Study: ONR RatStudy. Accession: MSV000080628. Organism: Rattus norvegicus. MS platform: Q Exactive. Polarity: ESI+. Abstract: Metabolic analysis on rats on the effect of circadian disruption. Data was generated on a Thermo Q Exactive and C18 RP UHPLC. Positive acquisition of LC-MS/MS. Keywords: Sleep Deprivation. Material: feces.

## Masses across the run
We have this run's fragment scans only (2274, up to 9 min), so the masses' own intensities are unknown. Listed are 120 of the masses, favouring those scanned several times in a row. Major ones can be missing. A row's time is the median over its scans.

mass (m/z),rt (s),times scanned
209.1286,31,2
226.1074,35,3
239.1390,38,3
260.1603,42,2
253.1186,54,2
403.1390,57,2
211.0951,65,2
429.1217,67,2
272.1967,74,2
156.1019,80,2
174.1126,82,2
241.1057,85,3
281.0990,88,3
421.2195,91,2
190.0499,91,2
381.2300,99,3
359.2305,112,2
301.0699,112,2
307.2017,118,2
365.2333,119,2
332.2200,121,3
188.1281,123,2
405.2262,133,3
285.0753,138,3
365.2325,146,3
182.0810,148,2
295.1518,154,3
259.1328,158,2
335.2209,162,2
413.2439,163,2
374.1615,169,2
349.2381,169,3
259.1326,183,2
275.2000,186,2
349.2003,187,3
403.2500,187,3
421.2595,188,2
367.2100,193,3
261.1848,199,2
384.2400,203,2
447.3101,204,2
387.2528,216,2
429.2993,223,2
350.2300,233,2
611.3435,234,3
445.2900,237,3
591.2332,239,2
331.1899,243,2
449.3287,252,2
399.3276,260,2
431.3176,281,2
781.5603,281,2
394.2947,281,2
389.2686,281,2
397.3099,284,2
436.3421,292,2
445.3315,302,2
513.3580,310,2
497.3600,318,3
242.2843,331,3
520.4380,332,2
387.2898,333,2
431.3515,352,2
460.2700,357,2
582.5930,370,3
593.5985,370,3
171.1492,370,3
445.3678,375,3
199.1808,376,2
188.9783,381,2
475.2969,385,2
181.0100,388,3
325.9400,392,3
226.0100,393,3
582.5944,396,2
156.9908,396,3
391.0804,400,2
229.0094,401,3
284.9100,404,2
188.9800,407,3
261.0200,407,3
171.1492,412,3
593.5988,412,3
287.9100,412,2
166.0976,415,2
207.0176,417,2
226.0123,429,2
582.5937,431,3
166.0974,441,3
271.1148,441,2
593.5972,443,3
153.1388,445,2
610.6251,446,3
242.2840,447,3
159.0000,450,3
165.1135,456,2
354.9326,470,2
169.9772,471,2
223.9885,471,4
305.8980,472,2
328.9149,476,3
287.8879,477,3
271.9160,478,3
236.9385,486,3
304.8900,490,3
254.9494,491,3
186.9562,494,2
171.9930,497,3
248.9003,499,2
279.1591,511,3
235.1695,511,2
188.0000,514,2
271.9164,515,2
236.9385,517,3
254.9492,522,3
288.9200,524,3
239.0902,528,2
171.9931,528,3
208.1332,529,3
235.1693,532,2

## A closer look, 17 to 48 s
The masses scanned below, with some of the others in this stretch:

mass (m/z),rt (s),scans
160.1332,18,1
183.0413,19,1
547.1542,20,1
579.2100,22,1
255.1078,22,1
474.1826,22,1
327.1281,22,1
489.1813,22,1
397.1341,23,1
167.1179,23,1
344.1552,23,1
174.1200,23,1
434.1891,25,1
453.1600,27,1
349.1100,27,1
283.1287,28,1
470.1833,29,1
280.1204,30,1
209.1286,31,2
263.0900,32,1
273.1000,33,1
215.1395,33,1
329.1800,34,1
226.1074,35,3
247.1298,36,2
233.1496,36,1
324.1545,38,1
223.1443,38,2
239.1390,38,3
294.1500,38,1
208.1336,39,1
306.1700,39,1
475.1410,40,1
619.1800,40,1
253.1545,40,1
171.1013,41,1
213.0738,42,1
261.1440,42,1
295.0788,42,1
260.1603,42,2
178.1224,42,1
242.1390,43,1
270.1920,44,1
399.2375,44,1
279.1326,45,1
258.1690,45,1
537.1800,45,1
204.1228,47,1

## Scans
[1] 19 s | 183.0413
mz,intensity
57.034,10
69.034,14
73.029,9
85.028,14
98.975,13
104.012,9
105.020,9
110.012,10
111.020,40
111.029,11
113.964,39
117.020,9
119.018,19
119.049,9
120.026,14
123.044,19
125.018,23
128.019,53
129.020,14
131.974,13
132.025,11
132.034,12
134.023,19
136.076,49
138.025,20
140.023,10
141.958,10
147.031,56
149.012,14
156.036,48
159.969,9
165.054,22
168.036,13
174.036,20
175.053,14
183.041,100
Low-mass fragments fit 85.028 C4H5O2+, 73.029 C3H5O2+, 57.034 C3H5O+.

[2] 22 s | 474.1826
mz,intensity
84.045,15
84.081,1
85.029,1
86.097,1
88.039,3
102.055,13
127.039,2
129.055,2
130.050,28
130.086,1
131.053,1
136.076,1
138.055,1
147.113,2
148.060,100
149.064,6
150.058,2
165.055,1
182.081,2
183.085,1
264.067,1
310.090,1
Low-mass fragments fit 130.050 C5H8NO3+, 102.055 C4H8NO2+, 84.045 C4H6NO+. Commonly read as 84.045 (glutamate or glutamine fragment), though other structures fit.

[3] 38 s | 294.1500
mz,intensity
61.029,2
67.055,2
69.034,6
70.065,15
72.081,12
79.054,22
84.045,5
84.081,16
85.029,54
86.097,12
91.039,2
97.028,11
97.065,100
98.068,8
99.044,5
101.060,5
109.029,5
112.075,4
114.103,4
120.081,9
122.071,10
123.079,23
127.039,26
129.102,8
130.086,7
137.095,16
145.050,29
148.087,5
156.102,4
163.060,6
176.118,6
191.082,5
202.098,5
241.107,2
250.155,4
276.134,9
Low-mass fragments fit 85.029 C4H5O2+, 84.081 C5H10N+, 79.054 C6H7+, 72.081 C4H10N+, 70.065 C4H8N+. Commonly read as 84.081 (lysine or pipecolate immonium), 70.065 (proline immonium), though other structures fit.

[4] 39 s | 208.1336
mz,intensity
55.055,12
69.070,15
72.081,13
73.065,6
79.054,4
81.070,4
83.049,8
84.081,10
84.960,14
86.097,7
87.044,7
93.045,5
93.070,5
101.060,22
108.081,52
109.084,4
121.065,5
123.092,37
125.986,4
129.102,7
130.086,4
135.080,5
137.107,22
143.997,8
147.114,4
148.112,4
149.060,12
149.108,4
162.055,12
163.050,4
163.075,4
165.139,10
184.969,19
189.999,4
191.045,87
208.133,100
Precursor loses C3H9N to 149.060. Ion formula probably C12H18NO2+. The call may need more than this one scan.

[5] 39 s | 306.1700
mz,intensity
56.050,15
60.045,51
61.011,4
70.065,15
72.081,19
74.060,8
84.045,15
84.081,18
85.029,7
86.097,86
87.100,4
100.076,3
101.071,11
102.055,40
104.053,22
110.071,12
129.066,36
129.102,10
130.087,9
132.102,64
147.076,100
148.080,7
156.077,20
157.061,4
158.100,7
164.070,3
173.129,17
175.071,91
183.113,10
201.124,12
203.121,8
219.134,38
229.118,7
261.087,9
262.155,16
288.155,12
Low-mass fragments fit 102.055 C4H8NO2+, 86.097 C5H12N+, 84.081 C5H10N+, 72.081 C4H10N+, 60.045 C2H6NO+. Commonly read as 86.097 (leucine or isoleucine immonium), 84.081 (lysine or pipecolate immonium), though other structures fit.

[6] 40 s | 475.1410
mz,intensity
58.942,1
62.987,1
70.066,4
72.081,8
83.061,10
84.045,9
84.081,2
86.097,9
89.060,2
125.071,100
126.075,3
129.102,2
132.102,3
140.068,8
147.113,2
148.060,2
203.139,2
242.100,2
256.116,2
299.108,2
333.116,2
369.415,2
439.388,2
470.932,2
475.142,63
Ion formula probably C18H28NaO13+. This ion alone may not settle the call. Much of the strong signal is not assigned to this ion.

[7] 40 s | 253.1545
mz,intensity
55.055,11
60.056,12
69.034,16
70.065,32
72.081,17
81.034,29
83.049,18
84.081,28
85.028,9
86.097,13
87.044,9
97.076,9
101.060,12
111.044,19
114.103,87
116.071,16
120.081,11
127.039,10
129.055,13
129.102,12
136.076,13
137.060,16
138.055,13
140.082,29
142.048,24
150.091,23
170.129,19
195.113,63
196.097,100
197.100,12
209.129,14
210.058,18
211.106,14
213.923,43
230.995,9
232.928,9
The ion is C13H21N2O3+. This scan alone may not settle the call.

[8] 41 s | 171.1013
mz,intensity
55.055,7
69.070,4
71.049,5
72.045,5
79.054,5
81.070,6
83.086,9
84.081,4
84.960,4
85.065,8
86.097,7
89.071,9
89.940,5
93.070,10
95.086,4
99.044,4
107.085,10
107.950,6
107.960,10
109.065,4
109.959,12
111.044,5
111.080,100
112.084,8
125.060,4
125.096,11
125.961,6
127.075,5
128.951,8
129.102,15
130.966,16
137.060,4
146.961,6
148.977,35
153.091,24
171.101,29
Precursor loses H2O to 153.091, CH2O2 to 125.096, C2H4O2 to 111.080, CH2O2 + H2O to 107.085. Low-mass fragments fit 107.085 C8H11+, 93.070 C7H9+, 83.086 C6H11+, 81.070 C6H9+, 55.055 C4H7+.

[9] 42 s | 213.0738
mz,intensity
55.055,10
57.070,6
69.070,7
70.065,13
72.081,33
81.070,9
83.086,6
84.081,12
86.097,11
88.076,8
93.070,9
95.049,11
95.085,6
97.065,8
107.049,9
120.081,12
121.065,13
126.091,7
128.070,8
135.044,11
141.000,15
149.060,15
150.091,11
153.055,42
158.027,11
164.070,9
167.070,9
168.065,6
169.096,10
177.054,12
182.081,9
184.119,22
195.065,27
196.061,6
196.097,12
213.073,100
Low-mass fragments fit 120.081 C8H10N+, 93.070 C7H9+, 81.070 C6H9+, 70.065 C4H8N+, 55.055 C4H7+. Commonly read as 120.081 (phenylalanine immonium), 70.065 (proline immonium), though other structures fit. Tentative formulas, best first: C9H10N4NaO+, score 0.25.

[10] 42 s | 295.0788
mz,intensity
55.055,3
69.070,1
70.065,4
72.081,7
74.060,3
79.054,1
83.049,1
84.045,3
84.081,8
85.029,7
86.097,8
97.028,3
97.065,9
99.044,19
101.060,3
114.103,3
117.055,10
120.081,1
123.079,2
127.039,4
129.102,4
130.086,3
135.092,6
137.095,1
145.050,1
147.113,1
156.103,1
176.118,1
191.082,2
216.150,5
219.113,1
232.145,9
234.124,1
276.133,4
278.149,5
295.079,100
Low-mass fragments fit 117.055 C5H9O3+, 86.097 C5H12N+, 85.029 C4H5O2+, 84.081 C5H10N+, 72.081 C4H10N+. Commonly read as 86.097 (leucine or isoleucine immonium), 84.081 (lysine or pipecolate immonium), though other structures fit.

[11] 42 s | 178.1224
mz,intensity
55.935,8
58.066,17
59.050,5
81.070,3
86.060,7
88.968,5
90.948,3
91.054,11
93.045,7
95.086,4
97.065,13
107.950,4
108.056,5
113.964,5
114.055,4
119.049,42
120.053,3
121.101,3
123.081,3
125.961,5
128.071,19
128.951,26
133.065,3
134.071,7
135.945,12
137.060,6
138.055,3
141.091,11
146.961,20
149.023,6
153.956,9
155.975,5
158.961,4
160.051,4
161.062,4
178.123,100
Precursor loses C3H9N to 119.049. Assigned product ions: 119.049 C8H7O+, 97.065 C6H9O+, 91.054 C7H7+, 58.066 C3H8N+. Ion C11H16NO+, likely [M+H]+ of C11H15NO; structure open.

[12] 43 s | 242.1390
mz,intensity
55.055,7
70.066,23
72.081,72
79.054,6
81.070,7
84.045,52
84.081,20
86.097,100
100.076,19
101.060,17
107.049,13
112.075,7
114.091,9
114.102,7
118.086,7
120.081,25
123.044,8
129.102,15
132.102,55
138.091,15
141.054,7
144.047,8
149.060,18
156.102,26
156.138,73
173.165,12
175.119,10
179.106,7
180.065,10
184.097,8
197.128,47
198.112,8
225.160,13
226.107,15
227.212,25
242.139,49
Precursor loses C3H2O3 to 156.138. Fragments: 156.138 C9H18NO+, 86.097 C5H12N+. Ion formula probably C12H20NO4+.

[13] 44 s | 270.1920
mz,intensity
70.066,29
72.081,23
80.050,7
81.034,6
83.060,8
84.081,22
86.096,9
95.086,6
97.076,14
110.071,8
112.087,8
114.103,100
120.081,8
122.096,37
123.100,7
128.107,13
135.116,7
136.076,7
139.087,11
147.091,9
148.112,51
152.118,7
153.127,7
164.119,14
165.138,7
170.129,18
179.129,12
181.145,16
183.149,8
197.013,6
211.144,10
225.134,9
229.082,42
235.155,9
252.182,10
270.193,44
Precursor loses H2O to 252.182, C3H9NO2 to 179.129. Fragments: 148.112 C10H14N+, 122.096 C8H12N+, 114.103 C5H12N3+. Ion formula probably C12H24N5O2+.

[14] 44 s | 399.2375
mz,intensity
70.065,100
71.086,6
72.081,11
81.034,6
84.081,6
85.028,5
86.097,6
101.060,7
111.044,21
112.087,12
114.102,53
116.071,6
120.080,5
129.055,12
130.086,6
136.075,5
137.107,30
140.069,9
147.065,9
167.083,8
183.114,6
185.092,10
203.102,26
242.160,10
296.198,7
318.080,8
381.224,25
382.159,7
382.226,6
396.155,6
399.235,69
Low-mass fragments fit 137.107 C8H13N2+, 86.097 C5H12N+, 84.081 C5H10N+, 72.081 C4H10N+, 70.065 C4H8N+. Commonly read as 70.065 (proline immonium), though other structures fit.

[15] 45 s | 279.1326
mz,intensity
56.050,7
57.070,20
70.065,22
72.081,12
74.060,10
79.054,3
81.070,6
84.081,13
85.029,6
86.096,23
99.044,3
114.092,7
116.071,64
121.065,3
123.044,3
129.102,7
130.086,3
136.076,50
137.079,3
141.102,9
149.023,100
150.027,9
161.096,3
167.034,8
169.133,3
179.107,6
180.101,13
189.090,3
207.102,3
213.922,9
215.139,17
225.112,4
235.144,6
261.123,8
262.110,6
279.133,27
Peaks explained: 149.023 C8H5O3+, 136.076 C8H10NO+, 116.071 C5H10NO2+. [M+H]+ of C14H18N2O4; probably tyrosyl-proline, NC(Cc1ccc(O)cc1)C(=O)N1CCCC1C(=O)O or a near isomer. Class: Carboxylic acids and derivatives.

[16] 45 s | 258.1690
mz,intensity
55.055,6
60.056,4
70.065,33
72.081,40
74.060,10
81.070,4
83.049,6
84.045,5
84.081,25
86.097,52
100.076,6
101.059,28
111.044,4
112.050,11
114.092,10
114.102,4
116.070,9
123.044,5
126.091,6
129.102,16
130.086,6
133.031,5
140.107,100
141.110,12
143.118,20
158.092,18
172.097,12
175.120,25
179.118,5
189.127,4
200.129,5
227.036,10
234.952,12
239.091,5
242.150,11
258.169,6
Low-mass fragments fit 86.097 C5H12N+, 84.081 C5H10N+, 74.060 C3H8NO+, 72.081 C4H10N+, 70.065 C4H8N+. Commonly read as 86.097 (leucine or isoleucine immonium), 84.081 (lysine or pipecolate immonium), 70.065 (proline immonium), though other structures fit. Tentative formulas, best first: C13H24NO4+, score 0.24.

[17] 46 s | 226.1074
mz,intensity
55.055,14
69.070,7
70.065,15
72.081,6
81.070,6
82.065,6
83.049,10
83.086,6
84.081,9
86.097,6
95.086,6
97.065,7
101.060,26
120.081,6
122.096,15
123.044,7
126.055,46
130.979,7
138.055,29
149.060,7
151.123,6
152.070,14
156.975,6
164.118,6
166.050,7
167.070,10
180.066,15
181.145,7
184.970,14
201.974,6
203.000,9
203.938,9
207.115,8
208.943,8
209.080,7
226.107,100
Precursor loses NH3 to 209.080, C2H6O to 180.066, C5H7NO3 to 97.065. Peaks explained: 138.055 C7H8NO2+, 126.055 C6H8NO2+. Ion C11H16NO4+, likely [M+H]+ of C11H15NO4; structure open.

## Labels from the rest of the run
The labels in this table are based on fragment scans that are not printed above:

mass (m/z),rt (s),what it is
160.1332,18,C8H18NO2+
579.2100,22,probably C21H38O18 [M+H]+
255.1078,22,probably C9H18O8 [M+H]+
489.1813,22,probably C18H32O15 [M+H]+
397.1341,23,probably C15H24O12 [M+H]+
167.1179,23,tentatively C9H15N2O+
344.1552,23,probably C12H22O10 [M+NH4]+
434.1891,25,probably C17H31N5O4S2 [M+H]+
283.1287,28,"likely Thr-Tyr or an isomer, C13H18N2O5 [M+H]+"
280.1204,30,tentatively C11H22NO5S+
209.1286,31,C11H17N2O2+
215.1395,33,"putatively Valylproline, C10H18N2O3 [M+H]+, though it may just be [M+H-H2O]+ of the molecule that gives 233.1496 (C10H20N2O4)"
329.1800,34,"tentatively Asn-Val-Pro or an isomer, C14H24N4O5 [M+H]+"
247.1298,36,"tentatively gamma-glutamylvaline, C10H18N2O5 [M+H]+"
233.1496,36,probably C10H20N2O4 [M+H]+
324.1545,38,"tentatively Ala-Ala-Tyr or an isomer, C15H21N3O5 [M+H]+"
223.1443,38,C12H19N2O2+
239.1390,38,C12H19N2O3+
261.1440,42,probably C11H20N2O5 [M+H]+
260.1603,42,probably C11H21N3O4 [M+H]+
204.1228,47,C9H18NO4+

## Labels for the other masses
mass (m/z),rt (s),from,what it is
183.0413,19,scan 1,not assigned
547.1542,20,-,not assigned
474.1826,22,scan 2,not assigned
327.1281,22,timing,probably [M+H]+ of the molecule that gives 344.1552 (C12H22O10)
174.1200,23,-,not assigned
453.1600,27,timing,probably [M+H-2H2O]+ of the molecule that gives 489.1813 (C18H32O15)
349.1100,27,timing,probably [M+Na]+ of the molecule that gives 344.1552 (C12H22O10)
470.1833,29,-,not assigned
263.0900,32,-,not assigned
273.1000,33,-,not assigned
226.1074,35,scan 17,probably C11H15NO4 [M+H]+
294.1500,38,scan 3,not assigned
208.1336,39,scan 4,tentatively C12H18NO2+
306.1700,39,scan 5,not assigned
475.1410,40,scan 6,tentatively C18H28NaO13+ (the spectrum may be mixed)
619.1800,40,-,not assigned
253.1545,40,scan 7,probably C13H21N2O3+
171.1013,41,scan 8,not assigned
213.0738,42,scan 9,not assigned
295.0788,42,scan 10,not assigned
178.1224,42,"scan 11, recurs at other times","probably C11H15NO [M+H]+ (perhaps background, or a peak's tail)"
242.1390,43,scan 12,tentatively C12H20NO4+
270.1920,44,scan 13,tentatively C12H24N5O2+
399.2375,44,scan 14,not assigned
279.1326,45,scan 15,"likely tyrosyl-proline or an isomer, C14H18N2O4 [M+H]+"
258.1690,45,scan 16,not assigned
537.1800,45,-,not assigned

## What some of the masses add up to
- At 22 s, 2 masses probably come from one molecule, C18H32O15: 489.1813 [M+H]+ and 453.1600 [M+H-2H2O]+.
- At 23 s, 3 masses probably come from one molecule, C12H22O10: 344.1552 [M+NH4]+, 327.1281 [M+H]+ and 349.1100 [M+Na]+.